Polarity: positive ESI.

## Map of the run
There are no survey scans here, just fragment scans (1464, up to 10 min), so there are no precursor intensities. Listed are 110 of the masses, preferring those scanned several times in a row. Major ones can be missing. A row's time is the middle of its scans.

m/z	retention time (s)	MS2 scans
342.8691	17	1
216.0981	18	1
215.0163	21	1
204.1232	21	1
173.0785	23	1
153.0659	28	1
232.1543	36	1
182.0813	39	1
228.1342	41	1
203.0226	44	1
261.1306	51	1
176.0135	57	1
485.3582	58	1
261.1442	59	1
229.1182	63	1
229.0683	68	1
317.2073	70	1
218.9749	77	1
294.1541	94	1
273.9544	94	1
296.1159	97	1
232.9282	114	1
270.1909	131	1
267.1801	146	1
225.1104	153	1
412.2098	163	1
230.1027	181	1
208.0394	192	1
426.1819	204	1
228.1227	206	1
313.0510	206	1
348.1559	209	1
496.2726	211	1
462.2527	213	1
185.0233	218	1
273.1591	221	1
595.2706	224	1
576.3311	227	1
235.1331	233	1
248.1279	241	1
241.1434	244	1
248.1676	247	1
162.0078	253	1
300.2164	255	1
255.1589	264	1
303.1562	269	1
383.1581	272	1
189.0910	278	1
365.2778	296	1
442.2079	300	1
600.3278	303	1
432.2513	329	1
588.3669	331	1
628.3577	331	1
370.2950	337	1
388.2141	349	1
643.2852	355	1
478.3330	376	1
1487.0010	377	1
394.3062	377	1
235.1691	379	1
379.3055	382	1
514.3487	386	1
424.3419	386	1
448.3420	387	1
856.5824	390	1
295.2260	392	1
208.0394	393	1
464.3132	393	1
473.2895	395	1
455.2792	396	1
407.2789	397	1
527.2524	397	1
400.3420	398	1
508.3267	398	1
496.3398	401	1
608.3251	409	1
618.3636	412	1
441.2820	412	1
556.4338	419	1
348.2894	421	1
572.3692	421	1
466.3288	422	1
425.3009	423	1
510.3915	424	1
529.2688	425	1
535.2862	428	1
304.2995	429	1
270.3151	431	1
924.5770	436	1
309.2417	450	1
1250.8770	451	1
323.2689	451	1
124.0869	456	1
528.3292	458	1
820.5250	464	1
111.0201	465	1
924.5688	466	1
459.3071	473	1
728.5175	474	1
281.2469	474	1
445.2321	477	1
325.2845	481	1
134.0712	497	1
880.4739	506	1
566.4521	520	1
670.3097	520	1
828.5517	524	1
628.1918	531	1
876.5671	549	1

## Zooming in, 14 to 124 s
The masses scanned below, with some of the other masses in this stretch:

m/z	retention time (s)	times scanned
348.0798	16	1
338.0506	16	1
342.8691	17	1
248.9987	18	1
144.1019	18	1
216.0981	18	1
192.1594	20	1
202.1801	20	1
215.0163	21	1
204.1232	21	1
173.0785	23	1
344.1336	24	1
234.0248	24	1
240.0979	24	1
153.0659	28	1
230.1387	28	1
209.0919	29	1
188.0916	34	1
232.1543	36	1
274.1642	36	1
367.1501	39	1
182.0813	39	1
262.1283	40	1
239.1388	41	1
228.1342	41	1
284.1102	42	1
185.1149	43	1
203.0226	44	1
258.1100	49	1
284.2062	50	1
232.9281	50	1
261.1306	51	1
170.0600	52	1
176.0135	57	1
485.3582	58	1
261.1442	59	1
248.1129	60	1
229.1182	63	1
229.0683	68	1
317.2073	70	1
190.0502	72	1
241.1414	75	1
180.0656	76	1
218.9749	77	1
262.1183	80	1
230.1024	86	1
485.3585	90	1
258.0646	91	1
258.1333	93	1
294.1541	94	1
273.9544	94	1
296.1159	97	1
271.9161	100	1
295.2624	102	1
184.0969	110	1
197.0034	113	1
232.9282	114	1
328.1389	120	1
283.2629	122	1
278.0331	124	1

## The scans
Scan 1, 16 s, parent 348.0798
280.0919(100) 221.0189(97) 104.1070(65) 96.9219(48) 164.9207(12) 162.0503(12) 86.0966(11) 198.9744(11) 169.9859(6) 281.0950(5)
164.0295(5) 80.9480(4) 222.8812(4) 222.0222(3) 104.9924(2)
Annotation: Precursor ion composition C16H15FN3O3S+; no structure assigned.
Peak assignments:
162.0503 C5H9FN3S+
164.0295 C4H7FN3OS+
221.0189 C10H6FN2OS+

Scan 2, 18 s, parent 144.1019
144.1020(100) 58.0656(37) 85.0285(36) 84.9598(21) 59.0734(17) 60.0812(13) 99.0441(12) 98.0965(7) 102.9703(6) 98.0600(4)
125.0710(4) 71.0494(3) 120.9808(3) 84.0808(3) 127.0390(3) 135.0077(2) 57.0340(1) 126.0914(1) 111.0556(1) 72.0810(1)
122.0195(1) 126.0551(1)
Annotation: Composition C7H14NO2+; not identified further.
Candidates for C7H14NO2 [M]+, with the chance of each:
0.39 4-(trimethylammonio)but-2-enoate, C[N+](C)(C)CC=CC(=O)O
0.61 something else
Peak assignments:
58.0656 C3H8N+ (loss of C4H6O2)
60.0812 C3H10N+ (loss of C4H4O2)
71.0494 C4H7O+ (loss of C3H7NO)
84.0808 C5H10N+ (loss of C2H4O2)
85.0285 C4H5O2+ (loss of C3H9N)
98.0600 C5H8NO+ (loss of C2H6O)
98.0965 C6H12N+ (loss of CH2O2)
99.0441 C5H7O2+ (loss of C2H7N)
144.1020 C7H14NO2+ (precursor)

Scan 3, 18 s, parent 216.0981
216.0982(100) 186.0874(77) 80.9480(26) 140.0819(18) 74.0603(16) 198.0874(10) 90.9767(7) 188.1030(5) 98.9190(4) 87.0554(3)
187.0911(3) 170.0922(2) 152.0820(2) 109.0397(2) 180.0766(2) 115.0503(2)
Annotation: Composition C8H14N3O4+; not identified further.
Peak assignments:
74.0603 C3H8NO+
140.0819 C6H10N3O+ (loss of C2H4O3)
186.0874 C7H12N3O3+ (loss of CH2O)
188.1030 C7H14N3O3+ (loss of CO)
198.0874 C8H12N3O3+ (loss of H2O)
216.0982 C8H14N3O4+ (precursor)

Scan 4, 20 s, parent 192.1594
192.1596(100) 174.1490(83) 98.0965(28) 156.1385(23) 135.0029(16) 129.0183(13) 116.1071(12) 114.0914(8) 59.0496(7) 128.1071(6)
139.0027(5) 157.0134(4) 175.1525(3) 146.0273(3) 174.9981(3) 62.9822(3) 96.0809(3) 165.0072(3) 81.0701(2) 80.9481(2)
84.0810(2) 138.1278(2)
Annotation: Level 3: C9H21NO3 | [M+H]+ | Triisopropanolamine or isomer | CC(O)CN(CC(C)O)CC(C)O.
Peak assignments:
59.0496 C3H7O+
81.0701 C6H9+
96.0809 C6H10N+
98.0965 C6H12N+
114.0914 C6H12NO+
116.1071 C6H14NO+ (loss of C3H8O2)
138.1278 C9H16N+ (loss of 3 H2O)
156.1385 C9H18NO+ (loss of 2 H2O)
174.1490 C9H20NO2+ (loss of H2O)
192.1596 C9H22NO3+ (precursor)

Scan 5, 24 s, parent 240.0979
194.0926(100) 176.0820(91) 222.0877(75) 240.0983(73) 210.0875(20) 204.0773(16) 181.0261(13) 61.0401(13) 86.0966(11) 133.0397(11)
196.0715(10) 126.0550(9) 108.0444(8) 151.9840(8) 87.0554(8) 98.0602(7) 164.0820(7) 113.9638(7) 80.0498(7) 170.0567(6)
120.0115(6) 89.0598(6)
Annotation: Composition C10H14N3O4+; not identified further.
Peak assignments:
80.0498 C5H6N+
87.0554 C3H7N2O+
89.0598 C4H9O2+
98.0602 C5H8NO+
108.0444 C6H6NO+
126.0550 C6H8NO2+
133.0397 C7H5N2O+
164.0820 C8H10N3O+ (loss of C2H4O3)
170.0567 C6H8N3O3+ (loss of C4H6O)
176.0820 C9H10N3O+ (loss of CH2O2 + H2O)
194.0926 C9H12N3O2+ (loss of CH2O2)
196.0715 C8H10N3O3+ (loss of C2H4O)
204.0773 C10H10N3O2+ (loss of 2 H2O)
210.0875 C9H12N3O3+ (loss of CH2O)
222.0877 C10H12N3O3+ (loss of H2O)
240.0983 C10H14N3O4+ (precursor)

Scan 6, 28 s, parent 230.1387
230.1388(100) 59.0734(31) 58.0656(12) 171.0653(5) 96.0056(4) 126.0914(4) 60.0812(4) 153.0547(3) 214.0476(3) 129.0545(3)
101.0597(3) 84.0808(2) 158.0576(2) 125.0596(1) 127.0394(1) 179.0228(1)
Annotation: Composition C11H20NO4+; not identified further.
Peak assignments:
58.0656 C3H8N+
60.0812 C3H10N+
84.0808 C5H10N+
101.0597 C5H9O2+
126.0914 C7H12NO+
129.0545 C6H9O3+
153.0547 C8H9O3+
171.0653 C8H11O4+ (loss of C3H9N)
230.1388 C11H20NO4+ (precursor)

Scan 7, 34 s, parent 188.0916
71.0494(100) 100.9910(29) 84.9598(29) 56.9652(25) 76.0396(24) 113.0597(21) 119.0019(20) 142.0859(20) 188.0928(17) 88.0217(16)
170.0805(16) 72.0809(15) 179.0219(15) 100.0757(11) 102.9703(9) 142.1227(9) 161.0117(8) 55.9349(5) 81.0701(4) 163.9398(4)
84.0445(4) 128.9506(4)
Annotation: Ion formula probably C8H14NO4+. This ion alone may not settle the call.
Peak assignments:
71.0494 C4H7O+
72.0809 C4H10N+
76.0396 C2H6NO2+
81.0701 C6H9+
100.0757 C5H10NO+ (loss of C3H4O3)
113.0597 C6H9O2+ (loss of C2H5NO2)
142.0859 C7H12NO2+ (loss of CH2O2)
170.0805 C8H12NO3+ (loss of H2O)
188.0928 C8H14NO4+ (precursor)

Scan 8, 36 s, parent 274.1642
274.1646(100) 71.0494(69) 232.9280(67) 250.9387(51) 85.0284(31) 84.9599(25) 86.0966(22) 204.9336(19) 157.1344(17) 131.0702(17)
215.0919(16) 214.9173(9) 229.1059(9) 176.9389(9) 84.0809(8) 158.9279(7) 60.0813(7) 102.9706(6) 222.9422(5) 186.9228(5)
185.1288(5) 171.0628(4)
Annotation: Level 3: CAR 6:1;O | C13H23NO5 | [M+H]+.
Peak assignments:
60.0813 C3H10N+
71.0494 C4H7O+
84.0809 C5H10N+
85.0284 C4H5O2+
86.0966 C5H12N+
131.0702 C6H11O3+
215.0919 C10H15O5+ (loss of C3H9N)
274.1646 C13H24NO5+ (precursor)

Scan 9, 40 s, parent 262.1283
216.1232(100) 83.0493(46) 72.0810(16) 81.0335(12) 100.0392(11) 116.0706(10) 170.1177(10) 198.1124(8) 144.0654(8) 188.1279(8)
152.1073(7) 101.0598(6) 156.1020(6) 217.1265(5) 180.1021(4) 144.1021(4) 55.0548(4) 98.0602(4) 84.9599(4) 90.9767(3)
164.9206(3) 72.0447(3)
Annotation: C11H20NO6+; most likely C11H19NO6 as [M+H]+. No structure assigned. Class: Carboxylic acids and derivatives.
Peak assignments:
55.0548 C4H7+
72.0810 C4H10N+
81.0335 C5H5O+
83.0493 C5H7O+
98.0602 C5H8NO+
100.0392 C4H6NO2+
101.0598 C5H9O2+
116.0706 C5H10NO2+
144.0654 C6H10NO3+
144.1021 C7H14NO2+
152.1073 C9H14NO+
156.1020 C8H14NO2+
170.1177 C9H16NO2+ (loss of C2H4O4)
180.1021 C10H14NO2+
188.1279 C9H18NO3+ (loss of C2H2O3)
198.1124 C10H16NO3+ (loss of CH2O2 + H2O)
216.1232 C10H18NO4+ (loss of CH2O2)

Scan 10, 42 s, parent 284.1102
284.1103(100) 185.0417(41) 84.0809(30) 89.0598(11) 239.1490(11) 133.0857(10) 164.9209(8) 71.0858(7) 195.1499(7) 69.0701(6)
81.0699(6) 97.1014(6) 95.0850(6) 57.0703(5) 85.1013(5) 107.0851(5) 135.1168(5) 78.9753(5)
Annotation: Appears at about the same time as scan 9, and together they fit one molecule, C11H19NO6, as [M+H]+ there and [M+Na]+ here. The ion is then C11H19NNaO6+.
Peak assignments:
57.0703 C4H9+
69.0701 C5H9+
71.0858 C5H11+
81.0699 C6H9+
84.0809 C5H10N+
85.1013 C6H13+
89.0598 C4H9O2+
95.0850 C7H11+
97.1014 C7H13+
107.0851 C8H11+
133.0857 C6H13O3+
135.1168 C10H15+
185.0417 C6H10NaO5+ (loss of C5H9NO)
284.1103 C11H19NNaO6+ (precursor)

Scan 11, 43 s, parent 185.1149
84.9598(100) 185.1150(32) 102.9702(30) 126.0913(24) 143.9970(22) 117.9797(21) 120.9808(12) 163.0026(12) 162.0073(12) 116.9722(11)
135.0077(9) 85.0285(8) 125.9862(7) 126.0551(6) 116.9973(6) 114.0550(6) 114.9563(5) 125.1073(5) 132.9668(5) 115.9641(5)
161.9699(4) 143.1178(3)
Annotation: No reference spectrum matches. No formula scored well. By mass alone: 126.0913 C7H12NO+, 126.0551 C6H8NO2+, 125.1073 C7H13N2+, 114.0550 C5H8NO2+.

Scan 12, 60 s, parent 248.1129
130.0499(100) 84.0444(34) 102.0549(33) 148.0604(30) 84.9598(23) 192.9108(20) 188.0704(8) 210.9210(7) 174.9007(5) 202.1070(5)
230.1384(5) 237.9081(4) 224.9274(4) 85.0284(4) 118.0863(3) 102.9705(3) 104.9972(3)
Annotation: C10H18NO6+; most likely C10H17NO6 as [M+H]+. No structure assigned. Class: Carboxylic acids and derivatives.
Peak assignments:
84.0444 C4H6NO+
102.0549 C4H8NO2+
130.0499 C5H8NO3+
148.0604 C5H10NO4+
202.1070 C9H16NO4+ (loss of CH2O2)

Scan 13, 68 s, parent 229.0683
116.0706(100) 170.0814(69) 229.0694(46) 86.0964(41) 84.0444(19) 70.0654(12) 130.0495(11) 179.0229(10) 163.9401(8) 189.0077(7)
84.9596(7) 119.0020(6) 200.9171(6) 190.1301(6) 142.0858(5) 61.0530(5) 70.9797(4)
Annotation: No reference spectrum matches. No formula scored well. By mass alone: 84.0444 C4H6NO+, 70.0654 C4H8N+. Commonly read as 84.0444 (glutamate or glutamine fragment), though other structures fit.

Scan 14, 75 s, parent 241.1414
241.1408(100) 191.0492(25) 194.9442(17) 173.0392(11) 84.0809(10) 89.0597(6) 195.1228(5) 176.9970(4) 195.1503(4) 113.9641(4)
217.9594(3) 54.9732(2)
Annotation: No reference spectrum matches. No formula scored well. By mass alone: 89.0597 C4H9O2+, 84.0809 C5H10N+. Commonly read as 89.0597 (polyethylene glycol unit), 84.0809 (lysine or pipecolate immonium), though other structures fit.

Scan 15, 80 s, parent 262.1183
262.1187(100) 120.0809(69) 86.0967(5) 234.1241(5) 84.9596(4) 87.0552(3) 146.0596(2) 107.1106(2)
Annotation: Ion formula probably C13H16N3O3+. Class: Carboxylic acids and derivatives.
Peak assignments:
86.0967 C5H12N+
87.0552 C3H7N2O+
120.0809 C8H10N+
234.1241 C12H16N3O2+ (loss of CO)
262.1187 C13H16N3O3+ (precursor)

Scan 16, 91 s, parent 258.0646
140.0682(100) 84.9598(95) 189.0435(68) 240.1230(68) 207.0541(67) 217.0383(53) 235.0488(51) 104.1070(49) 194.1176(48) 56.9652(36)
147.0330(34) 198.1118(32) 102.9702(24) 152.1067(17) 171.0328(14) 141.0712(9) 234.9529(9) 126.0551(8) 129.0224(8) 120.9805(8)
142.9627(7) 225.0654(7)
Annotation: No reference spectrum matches. No formula scored well. By mass alone: 126.0551 C6H8NO2+, 104.1070 C5H14NO+. Commonly read as 104.1070 (choline), though other structures fit.

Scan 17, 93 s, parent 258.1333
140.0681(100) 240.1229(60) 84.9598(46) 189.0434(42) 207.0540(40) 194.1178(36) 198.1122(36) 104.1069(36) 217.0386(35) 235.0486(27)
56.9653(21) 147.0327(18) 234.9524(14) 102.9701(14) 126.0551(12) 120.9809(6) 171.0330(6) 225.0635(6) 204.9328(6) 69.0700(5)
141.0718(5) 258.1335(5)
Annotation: Ion formula probably C12H20NO5+. Some main peaks are unassigned, so the spectrum may be mixed.

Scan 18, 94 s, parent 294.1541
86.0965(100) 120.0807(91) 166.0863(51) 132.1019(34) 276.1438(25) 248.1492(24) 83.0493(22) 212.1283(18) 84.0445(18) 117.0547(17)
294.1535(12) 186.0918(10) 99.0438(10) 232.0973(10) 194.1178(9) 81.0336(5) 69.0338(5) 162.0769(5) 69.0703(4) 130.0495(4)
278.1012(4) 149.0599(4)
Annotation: C12H24NO7+; most likely C12H23NO7 as [M+H]+. No structure assigned. Class: Carboxylic acids and derivatives.
Candidates for C12H23NO7 [M+H]+, with the chance of each:
0.08 CCC(C)C(NC(=O)C(O)CC(O)C(O)CO)C(=O)O (in silico)
0.05 CCC(C)C(NC(=O)C(O)C(O)C(O)C(C)O)C(=O)O (in silico)
0.87 something else
Peak assignments:
69.0338 C4H5O+
69.0703 C5H9+
81.0336 C5H5O+
83.0493 C5H7O+
84.0445 C4H6NO+
86.0965 C5H12N+
99.0438 C5H7O2+
117.0547 C5H9O3+
120.0807 C8H10N+
132.1019 C6H14NO2+
162.0769 C6H12NO4+
166.0863 C9H12NO2+
194.1178 C11H16NO2+
212.1283 C11H18NO3+
248.1492 C11H22NO5+ (loss of CH2O2)
276.1438 C12H22NO6+ (loss of H2O)
294.1535 C12H24NO7+ (precursor)

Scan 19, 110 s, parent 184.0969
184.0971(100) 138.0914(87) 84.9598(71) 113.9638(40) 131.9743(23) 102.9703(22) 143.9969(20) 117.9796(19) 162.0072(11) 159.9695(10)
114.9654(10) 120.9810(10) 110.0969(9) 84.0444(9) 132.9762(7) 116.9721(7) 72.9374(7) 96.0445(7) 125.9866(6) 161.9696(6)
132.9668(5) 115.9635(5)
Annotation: Ion formula probably C9H14NO3+. Some main peaks are unassigned, so the spectrum may be mixed.

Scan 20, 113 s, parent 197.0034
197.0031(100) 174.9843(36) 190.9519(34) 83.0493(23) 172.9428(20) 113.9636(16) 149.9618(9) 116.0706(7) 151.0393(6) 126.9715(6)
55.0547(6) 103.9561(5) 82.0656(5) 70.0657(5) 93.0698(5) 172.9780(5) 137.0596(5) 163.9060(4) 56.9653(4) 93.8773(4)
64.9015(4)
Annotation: Reads as inorganic or metal-containing ion.

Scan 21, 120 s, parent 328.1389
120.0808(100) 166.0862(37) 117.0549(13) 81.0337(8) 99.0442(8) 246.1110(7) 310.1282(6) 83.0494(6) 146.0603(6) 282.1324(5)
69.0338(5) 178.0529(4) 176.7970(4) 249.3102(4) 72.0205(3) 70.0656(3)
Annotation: C15H22NO7+; most likely C15H21NO7 as [M+H]+. No structure assigned. Class: Carboxylic acids and derivatives.
Candidates for C15H21NO7 [M+H]+, with the chance of each:
0.07 O=C(NC(Cc1ccccc1)C(=O)O)C(O)CC(O)C(O)CO (in silico)
0.06 CC(O)C(O)C(O)C(O)C(=O)NC(Cc1ccccc1)C(=O)O (in silico)
0.87 something else
Peak assignments:
69.0338 C4H5O+
81.0337 C5H5O+
83.0494 C5H7O+
99.0442 C5H7O2+
117.0549 C5H9O3+
120.0808 C8H10N+
146.0603 C9H8NO+
166.0862 C9H12NO2+
310.1282 C15H20NO6+ (loss of H2O)

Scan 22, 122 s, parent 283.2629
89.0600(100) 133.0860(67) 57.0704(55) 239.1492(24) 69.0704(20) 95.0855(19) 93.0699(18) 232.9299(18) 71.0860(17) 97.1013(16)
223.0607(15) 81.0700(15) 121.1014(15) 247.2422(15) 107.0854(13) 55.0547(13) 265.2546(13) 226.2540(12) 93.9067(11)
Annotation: Composition C18H35O2+; not identified further.
Peak assignments:
55.0547 C4H7+
57.0704 C4H9+
69.0704 C5H9+
71.0860 C5H11+
81.0700 C6H9+
93.0699 C7H9+
95.0855 C7H11+
97.1013 C7H13+
107.0854 C8H11+
121.1014 C9H13+
247.2422 C18H31+ (loss of 2 H2O)

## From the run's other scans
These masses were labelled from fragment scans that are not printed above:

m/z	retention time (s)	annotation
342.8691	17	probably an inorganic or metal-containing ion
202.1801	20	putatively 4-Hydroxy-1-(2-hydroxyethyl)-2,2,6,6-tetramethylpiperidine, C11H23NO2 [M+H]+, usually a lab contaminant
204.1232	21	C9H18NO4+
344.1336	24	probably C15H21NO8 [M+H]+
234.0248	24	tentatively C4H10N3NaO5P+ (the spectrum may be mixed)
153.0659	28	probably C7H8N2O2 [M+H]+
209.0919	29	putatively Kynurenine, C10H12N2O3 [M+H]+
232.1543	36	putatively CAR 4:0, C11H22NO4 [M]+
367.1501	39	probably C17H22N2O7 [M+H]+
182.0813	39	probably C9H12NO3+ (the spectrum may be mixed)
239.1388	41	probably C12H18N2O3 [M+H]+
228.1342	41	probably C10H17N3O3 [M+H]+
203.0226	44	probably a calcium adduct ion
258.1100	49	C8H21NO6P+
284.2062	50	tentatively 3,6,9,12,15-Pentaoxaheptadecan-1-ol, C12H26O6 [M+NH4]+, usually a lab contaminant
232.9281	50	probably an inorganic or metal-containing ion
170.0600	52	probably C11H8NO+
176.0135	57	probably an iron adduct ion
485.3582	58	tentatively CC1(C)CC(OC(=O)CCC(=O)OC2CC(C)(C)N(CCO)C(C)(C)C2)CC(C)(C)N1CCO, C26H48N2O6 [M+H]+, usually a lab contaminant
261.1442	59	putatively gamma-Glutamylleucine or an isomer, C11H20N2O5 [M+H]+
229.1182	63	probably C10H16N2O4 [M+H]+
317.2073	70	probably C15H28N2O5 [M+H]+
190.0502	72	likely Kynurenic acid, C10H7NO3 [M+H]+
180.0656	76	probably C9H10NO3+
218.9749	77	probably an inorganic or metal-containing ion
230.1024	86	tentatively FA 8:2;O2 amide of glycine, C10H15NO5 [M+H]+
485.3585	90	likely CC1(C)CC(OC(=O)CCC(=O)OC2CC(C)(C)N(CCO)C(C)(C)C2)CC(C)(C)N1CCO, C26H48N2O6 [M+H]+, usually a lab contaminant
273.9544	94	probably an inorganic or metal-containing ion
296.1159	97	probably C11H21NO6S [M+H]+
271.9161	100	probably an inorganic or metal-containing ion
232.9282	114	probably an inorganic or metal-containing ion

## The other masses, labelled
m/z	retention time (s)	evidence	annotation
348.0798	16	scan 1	C16H15FN3O3S+
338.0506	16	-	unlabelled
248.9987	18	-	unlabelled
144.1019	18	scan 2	C7H14NO2+
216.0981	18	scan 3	C8H14N3O4+
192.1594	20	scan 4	tentatively Triisopropanolamine or an isomer, C9H21NO3 [M+H]+, usually a lab contaminant
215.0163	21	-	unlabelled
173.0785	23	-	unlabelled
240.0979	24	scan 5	C10H14N3O4+
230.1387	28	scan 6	C11H20NO4+
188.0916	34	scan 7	tentatively C8H14NO4+
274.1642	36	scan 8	CAR 6:1;O, C13H23NO5 [M+H]+
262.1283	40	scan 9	probably C11H19NO6 [M+H]+
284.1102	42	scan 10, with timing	probably [M+Na]+ of the molecule that gives 262.1283 (C11H19NO6)
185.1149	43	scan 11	unlabelled
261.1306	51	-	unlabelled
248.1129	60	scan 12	probably C10H17NO6 [M+H]+
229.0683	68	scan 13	unlabelled
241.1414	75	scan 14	unlabelled
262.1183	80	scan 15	tentatively C13H16N3O3+
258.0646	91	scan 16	unlabelled
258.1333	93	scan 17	tentatively C12H20NO5+ (the spectrum may be mixed)
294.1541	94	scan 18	probably C12H23NO7 [M+H]+
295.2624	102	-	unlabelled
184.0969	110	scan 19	tentatively C9H14NO3+ (the spectrum may be mixed)
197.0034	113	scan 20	probably an inorganic or metal-containing ion
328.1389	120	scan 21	probably C15H21NO7 [M+H]+
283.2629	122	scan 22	C18H35O2+
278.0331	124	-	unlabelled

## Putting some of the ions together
- At 40 s, 2 masses probably come from one molecule, C11H19NO6: 262.1283 [M+H]+ and 284.1102 [M+Na]+.